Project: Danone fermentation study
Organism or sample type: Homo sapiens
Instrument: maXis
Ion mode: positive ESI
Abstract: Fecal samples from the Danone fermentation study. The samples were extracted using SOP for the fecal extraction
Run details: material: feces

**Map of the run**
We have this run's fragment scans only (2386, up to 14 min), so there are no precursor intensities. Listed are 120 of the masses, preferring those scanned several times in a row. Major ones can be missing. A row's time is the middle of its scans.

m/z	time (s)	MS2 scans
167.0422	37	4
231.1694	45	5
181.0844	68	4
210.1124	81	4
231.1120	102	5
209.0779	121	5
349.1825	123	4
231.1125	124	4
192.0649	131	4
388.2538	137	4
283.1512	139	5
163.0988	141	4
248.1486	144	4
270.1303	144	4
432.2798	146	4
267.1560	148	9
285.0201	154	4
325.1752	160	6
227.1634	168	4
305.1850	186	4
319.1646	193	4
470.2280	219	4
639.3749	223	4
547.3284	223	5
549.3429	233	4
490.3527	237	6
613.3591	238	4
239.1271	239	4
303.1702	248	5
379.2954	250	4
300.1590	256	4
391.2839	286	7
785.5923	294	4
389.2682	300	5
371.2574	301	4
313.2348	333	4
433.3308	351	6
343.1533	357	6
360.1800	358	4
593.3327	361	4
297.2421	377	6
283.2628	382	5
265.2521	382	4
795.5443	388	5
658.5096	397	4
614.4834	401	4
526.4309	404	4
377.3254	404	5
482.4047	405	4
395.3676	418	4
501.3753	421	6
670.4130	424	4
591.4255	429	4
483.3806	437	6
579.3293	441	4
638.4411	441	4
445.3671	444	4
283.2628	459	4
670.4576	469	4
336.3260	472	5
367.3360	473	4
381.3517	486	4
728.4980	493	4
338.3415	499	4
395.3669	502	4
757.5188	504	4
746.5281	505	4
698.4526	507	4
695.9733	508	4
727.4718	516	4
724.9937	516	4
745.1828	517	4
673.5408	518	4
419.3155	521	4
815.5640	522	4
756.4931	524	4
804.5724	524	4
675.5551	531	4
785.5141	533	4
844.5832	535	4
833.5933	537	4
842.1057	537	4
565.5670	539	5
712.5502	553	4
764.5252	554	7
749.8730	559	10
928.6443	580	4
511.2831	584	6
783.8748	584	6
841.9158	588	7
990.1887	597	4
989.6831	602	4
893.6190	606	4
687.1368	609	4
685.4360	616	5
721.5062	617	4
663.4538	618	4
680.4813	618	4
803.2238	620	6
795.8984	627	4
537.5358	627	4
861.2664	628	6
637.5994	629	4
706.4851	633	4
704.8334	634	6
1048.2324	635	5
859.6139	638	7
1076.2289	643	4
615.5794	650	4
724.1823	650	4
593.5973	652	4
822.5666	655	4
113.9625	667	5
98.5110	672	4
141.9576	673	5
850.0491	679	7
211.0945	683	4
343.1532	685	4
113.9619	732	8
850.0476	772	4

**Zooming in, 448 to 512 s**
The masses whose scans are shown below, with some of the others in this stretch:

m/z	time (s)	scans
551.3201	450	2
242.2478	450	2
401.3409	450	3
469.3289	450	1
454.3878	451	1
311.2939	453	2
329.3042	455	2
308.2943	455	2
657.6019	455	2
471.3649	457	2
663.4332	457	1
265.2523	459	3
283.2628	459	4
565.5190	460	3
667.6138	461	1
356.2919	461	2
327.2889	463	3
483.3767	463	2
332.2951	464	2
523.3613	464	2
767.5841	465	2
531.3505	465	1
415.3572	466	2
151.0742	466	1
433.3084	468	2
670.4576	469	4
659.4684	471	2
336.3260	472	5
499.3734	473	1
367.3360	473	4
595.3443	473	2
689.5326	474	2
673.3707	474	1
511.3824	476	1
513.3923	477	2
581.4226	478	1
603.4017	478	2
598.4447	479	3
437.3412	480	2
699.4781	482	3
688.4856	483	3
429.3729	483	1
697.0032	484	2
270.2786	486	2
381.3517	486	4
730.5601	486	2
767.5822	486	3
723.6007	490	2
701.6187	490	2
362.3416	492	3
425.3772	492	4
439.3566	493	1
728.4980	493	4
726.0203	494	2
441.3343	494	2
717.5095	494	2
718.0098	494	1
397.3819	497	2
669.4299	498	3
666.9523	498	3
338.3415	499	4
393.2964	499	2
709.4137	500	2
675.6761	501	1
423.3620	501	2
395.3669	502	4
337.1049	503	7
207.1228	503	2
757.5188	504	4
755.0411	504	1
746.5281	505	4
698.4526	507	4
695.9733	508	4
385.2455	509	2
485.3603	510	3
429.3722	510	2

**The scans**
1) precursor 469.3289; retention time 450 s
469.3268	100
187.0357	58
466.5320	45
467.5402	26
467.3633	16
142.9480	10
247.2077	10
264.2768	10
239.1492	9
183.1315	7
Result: Best ion formula, uncertain: C30H45O4+. A better scan would help confirm this. Some main peaks are unassigned, so the spectrum may be mixed.

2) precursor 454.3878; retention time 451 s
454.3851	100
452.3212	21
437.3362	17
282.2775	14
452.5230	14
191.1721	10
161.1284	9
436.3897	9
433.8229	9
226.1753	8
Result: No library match. Formula: undetermined.

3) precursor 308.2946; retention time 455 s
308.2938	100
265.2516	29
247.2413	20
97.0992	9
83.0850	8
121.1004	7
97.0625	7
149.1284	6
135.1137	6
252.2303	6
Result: Composition C20H38NO+; not identified further.
Peak assignments:
- 83.0850: C6H11+
- 121.1004: C9H13+
- 247.2413: C18H31+ loss of C2H7NO
- 252.2303: C16H30NO+ loss of C4H8
- 265.2516: C18H33O+ loss of C2H5N
Chance of each structure for C20H37NO [M+H]+:
- N-ethenyloctadec-9-enamide, C=CNC(=O)CCCCCCCC=CCCCCCCCC, p=0.21
- not listed, p=0.79

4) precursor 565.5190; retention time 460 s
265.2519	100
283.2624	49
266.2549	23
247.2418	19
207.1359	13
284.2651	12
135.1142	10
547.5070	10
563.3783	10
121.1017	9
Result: Composition C36H69O4+; not identified further. Likely class: Fatty Acyls.
Peak assignments:
- 207.1359: C13H19O2+
- 265.2519: C18H33O+
- 283.2624: C18H35O2+
- 547.5070: C36H67O3+ loss of H2O

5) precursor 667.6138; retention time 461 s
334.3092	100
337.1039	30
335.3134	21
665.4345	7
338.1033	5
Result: Possibly a dimer of the ion at 334.3092. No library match. Formula candidates: C44H79N2O2+, score 0.12.

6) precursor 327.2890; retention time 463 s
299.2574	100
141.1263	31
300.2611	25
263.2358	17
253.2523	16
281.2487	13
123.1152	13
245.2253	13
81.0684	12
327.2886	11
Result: C20H39O3+; most likely C20H38O3 as [M+H]+. No structure assigned.
Peak assignments:
- 141.1263: C9H17O+
- 245.2253: C18H29+
- 263.2358: C18H31O+
- 299.2574: C18H35O3+ loss of C2H4
- 327.2886: precursor
Chance of each structure for C20H38O3 [M+H]+:
- ethyl 10-oxooctadecanoate, CCCCCCCCC(=O)CCCCCCCCC(=O)OCC, p=0.25
- not listed, p=0.75

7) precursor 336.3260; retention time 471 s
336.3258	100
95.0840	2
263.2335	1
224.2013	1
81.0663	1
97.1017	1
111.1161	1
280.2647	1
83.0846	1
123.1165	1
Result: Best ion formula, uncertain: C22H42NO+.

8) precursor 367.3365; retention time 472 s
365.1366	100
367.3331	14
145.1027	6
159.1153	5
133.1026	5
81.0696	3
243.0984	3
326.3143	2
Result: Composition C27H43+; not identified further. A better scan would help confirm this. Some main peaks are unassigned, so the spectrum may be mixed.

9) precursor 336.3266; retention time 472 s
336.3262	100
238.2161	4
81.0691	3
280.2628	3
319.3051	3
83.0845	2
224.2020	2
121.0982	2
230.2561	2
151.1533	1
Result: Composition C22H42NO+; not identified further. A better scan would help confirm this.

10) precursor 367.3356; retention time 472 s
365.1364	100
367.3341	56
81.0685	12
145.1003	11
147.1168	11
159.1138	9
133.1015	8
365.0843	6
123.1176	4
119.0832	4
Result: Composition C27H43+; not identified further. A better scan would help confirm this.

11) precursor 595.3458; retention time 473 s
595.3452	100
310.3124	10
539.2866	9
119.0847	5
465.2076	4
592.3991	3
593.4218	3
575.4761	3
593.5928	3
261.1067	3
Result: Best ion formula, uncertain: C30H52NaO10+. Another ion of the same compound would help confirm this.

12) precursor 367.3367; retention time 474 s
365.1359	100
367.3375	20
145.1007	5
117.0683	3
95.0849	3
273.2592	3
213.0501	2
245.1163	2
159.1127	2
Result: Composition C27H43+; not identified further. A better scan would help confirm this. Some main peaks are unassigned, so the spectrum may be mixed.

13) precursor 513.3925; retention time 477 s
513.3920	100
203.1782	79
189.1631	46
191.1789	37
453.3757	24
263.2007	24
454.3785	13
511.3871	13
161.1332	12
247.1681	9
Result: Composition C33H53O4+; not identified further. A better scan would help confirm this.
Peak assignments:
- 189.1631: C14H21+
- 191.1789: C14H23+
- 203.1782: C15H23+
- 247.1681: C16H23O2+
- 454.3785: C31H50O2+•
- 513.3920: precursor

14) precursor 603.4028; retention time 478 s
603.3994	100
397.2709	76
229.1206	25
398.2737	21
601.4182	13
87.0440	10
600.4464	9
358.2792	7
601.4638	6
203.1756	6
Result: Best ion formula, uncertain: C37H56NaO5+. Another ion of the same compound would help confirm this.
Peak assignments:
- 87.0440: C4H7O2+
- 229.1206: C15H17O2+
- 397.2709: C26H37O3+
- 603.3994: precursor

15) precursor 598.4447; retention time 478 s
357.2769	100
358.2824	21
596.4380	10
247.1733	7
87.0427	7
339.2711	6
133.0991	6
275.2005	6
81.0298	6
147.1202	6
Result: Best ion formula, uncertain: C37H60NO5+. A better scan would help confirm this.
Peak assignments:
- 87.0427: C4H7O2+
- 357.2769: C24H37O2+

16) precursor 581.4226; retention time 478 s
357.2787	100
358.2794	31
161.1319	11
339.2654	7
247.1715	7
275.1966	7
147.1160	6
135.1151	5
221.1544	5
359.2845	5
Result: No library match. Formula: undetermined. Small ions: 161.1319 C12H17+, 147.1160 C11H15+.

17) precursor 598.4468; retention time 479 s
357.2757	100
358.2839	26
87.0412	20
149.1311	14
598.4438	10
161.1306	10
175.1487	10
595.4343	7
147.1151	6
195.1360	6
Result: Best ion formula, uncertain: C37H60NO5+.
Peak assignments:
- 147.1151: C11H15+
- 149.1311: C11H17+
- 195.1360: C12H19O2+
- 357.2757: C24H37O2+
- 358.2839: C24H38O2+•
- 598.4438: precursor

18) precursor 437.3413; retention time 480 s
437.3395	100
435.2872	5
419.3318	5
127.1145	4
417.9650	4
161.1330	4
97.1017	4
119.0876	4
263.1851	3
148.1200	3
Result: Best ion formula, uncertain: C30H45O2+. A better scan would help confirm this.

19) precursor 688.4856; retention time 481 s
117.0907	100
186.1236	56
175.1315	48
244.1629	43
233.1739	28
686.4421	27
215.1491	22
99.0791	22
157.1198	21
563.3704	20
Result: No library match. Formula: undetermined. Small ions: 117.0907 C6H13O2+.

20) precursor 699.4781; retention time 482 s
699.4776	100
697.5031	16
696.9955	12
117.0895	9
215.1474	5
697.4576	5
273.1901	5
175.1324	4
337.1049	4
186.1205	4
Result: Best ion formula, uncertain: C40H68NaO8+. Another ion of the same compound would help confirm this.

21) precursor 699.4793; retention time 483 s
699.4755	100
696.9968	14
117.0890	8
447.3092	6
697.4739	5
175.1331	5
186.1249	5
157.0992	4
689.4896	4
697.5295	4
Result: Best ion formula, uncertain: C40H68NaO8+. Another ion of the same compound would help confirm this.

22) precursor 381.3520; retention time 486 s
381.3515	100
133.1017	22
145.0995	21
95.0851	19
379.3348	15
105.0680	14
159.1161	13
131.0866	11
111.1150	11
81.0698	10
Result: Composition C28H45+; not identified further. A better scan would help confirm this.

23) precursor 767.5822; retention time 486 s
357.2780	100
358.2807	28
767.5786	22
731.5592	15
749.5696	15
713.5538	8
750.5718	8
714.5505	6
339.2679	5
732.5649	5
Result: C48H79O7+; most likely C48H78O7 as [M+H]+. No structure assigned. Likely class: Steroids and steroid derivatives.
Peak assignments:
- 357.2780: C24H37O2+
- 731.5592: C48H75O5+ loss of 2 H2O
- 749.5696: C48H77O6+ loss of H2O
- 767.5786: precursor
Chance of each structure for C48H78O7 [M+H]+:
- CC(CCC(=O)OC1CCC2(C)C(CCC3C2CC(O)C2(C)C(C(C)CCC(=O)O)CCC32)C1)C1CCC2C3CCC4CC(O)CCC4(C)C3CC(O)C12C, p=0.07
- CC(CCC(=O)OC1CCC2(C)C(C1)CC(O)C1C2CCC2(C)C(C(C)CCC(=O)O)CCC12)C1CCC2C3C(O)CC4CC(O)CCC4(C)C3CCC12C, p=0.07
- CC(CCC(=O)O)C1CCC2C3C(O)CC4CC(OC(=O)CCC(C)C5CCC6C7CCC8CC(O)CCC8(C)C7CC(O)C56C)CCC4(C)C3CCC12C, p=0.03
- not listed, p=0.83

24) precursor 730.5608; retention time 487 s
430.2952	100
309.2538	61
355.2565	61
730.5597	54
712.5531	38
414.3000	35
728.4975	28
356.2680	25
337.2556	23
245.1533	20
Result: Best ion formula, uncertain: C44H76NO7+. A better scan would help confirm this.

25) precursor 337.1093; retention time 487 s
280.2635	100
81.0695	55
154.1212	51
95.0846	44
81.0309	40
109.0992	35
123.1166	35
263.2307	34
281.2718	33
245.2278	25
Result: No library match. Formula: undetermined. Small ions: 123.1166 C9H15+, 95.0846 C7H11+, 81.0695 C6H9+.

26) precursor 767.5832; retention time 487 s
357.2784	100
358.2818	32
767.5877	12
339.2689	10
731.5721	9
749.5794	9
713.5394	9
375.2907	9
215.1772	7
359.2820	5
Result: Composition C48H79O7+; not identified further. A better scan would help confirm this.

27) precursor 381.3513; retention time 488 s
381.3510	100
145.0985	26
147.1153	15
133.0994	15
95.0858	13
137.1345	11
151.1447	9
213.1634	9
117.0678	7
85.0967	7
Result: Best ion formula, uncertain: C28H45+.

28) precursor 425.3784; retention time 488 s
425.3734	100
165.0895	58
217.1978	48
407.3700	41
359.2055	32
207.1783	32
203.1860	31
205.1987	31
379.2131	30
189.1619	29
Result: Composition C30H49O+; not identified further. Some main peaks are unassigned, so the spectrum may be mixed.

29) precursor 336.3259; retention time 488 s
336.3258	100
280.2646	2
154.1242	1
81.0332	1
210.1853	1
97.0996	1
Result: Best ion formula, uncertain: C22H42NO+.

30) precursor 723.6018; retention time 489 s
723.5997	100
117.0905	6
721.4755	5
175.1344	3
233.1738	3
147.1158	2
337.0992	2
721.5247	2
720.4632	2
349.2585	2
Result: Best ion formula, uncertain: C44H80N2NaO4+. Another ion of the same compound would help confirm this.

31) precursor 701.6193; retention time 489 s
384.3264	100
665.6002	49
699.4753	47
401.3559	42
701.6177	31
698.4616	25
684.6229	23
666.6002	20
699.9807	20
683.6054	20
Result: Composition C44H81N2O4+; not identified further. A better scan would help confirm this.

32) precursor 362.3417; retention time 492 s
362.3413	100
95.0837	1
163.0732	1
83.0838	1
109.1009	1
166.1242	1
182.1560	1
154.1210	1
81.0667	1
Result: C24H44NO+; most likely C24H43NO as [M+H]+. No structure assigned.

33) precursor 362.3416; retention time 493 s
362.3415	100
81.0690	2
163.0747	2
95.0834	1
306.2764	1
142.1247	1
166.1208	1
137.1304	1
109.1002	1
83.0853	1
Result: Composition C24H44NO+; not identified further.

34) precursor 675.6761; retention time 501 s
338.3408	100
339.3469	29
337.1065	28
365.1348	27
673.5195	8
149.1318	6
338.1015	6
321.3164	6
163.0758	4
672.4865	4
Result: Composition C44H87N2O2+; not identified further.
Peak assignments:
- 149.1318: C11H17+
- 338.3408: C22H44NO+

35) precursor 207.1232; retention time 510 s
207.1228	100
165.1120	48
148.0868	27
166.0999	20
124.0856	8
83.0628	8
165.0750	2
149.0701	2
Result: Composition C10H15N4O+; not identified further.
Peak assignments:
- 124.0856: C6H10N3+ loss of C4H5NO
- 148.0868: C8H10N3+ loss of C2H5NO
- 165.1120: C8H13N4+ loss of C2H2O
- 207.1228: precursor

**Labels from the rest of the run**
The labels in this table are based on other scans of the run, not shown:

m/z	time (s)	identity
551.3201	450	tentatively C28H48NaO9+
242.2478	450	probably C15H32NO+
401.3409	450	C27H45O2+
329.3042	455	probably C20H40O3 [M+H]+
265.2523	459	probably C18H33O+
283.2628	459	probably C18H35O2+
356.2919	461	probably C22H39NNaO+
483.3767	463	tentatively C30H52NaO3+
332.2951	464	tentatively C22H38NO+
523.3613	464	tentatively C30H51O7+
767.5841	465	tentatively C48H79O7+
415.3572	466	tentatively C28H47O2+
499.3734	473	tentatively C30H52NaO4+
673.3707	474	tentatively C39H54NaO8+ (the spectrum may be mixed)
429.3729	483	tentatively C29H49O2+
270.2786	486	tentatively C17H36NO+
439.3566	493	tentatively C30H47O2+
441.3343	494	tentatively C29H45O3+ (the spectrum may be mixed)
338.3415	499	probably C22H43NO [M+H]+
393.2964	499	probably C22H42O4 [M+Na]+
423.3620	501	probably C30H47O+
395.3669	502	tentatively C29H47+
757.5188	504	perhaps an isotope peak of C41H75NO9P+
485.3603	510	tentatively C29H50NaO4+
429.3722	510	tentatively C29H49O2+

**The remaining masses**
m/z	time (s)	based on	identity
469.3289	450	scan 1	tentatively C30H45O4+ (the spectrum may be mixed)
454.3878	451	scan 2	no label
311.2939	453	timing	probably [M+H-H2O]+ of the molecule that gives 329.3042 (C20H40O3)
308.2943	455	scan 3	C20H38NO+
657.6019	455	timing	probably [2M+H]+ of the molecule that gives 329.3042 (C20H40O3)
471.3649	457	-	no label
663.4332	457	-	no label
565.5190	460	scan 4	C36H69O4+
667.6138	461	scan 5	no label
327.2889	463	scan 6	probably C20H38O3 [M+H]+
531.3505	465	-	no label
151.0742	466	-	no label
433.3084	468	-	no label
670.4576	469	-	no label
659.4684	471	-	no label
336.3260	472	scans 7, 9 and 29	tentatively C22H42NO+
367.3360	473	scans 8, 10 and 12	probably C27H43+ (the spectrum may be mixed)
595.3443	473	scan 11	tentatively C30H52NaO10+
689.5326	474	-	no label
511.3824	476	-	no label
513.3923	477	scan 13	probably C33H53O4+
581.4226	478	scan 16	no label
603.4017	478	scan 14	tentatively C37H56NaO5+
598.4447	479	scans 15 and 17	tentatively C37H60NO5+
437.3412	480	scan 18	tentatively C30H45O2+
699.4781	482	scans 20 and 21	tentatively C40H68NaO8+
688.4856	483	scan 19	no label
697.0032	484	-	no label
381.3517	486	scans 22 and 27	probably C28H45+
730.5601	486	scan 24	tentatively C44H76NO7+
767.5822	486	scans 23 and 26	probably C48H78O7 [M+H]+
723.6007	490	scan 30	tentatively C44H80N2NaO4+
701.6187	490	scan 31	probably C44H81N2O4+
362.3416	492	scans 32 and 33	probably C24H43NO [M+H]+
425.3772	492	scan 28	probably C30H49O+ (the spectrum may be mixed)
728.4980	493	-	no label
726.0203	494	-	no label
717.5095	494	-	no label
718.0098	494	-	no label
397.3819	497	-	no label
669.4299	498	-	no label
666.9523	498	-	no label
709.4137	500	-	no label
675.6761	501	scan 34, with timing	probably [2M+H]+ of the molecule that gives 338.3415 (C22H43NO)
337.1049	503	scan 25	no label
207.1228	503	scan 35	C10H15N4O+
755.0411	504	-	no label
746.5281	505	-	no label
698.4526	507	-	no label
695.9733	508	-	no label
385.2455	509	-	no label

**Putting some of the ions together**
- At 455 s, 3 masses probably come from one molecule, C20H40O3: 329.3042 [M+H]+, 311.2939 [M+H-H2O]+ and 657.6019 [2M+H]+.
- At 499 s, 2 masses probably come from one molecule, C22H43NO: 338.3415 [M+H]+ and 675.6761 [2M+H]+.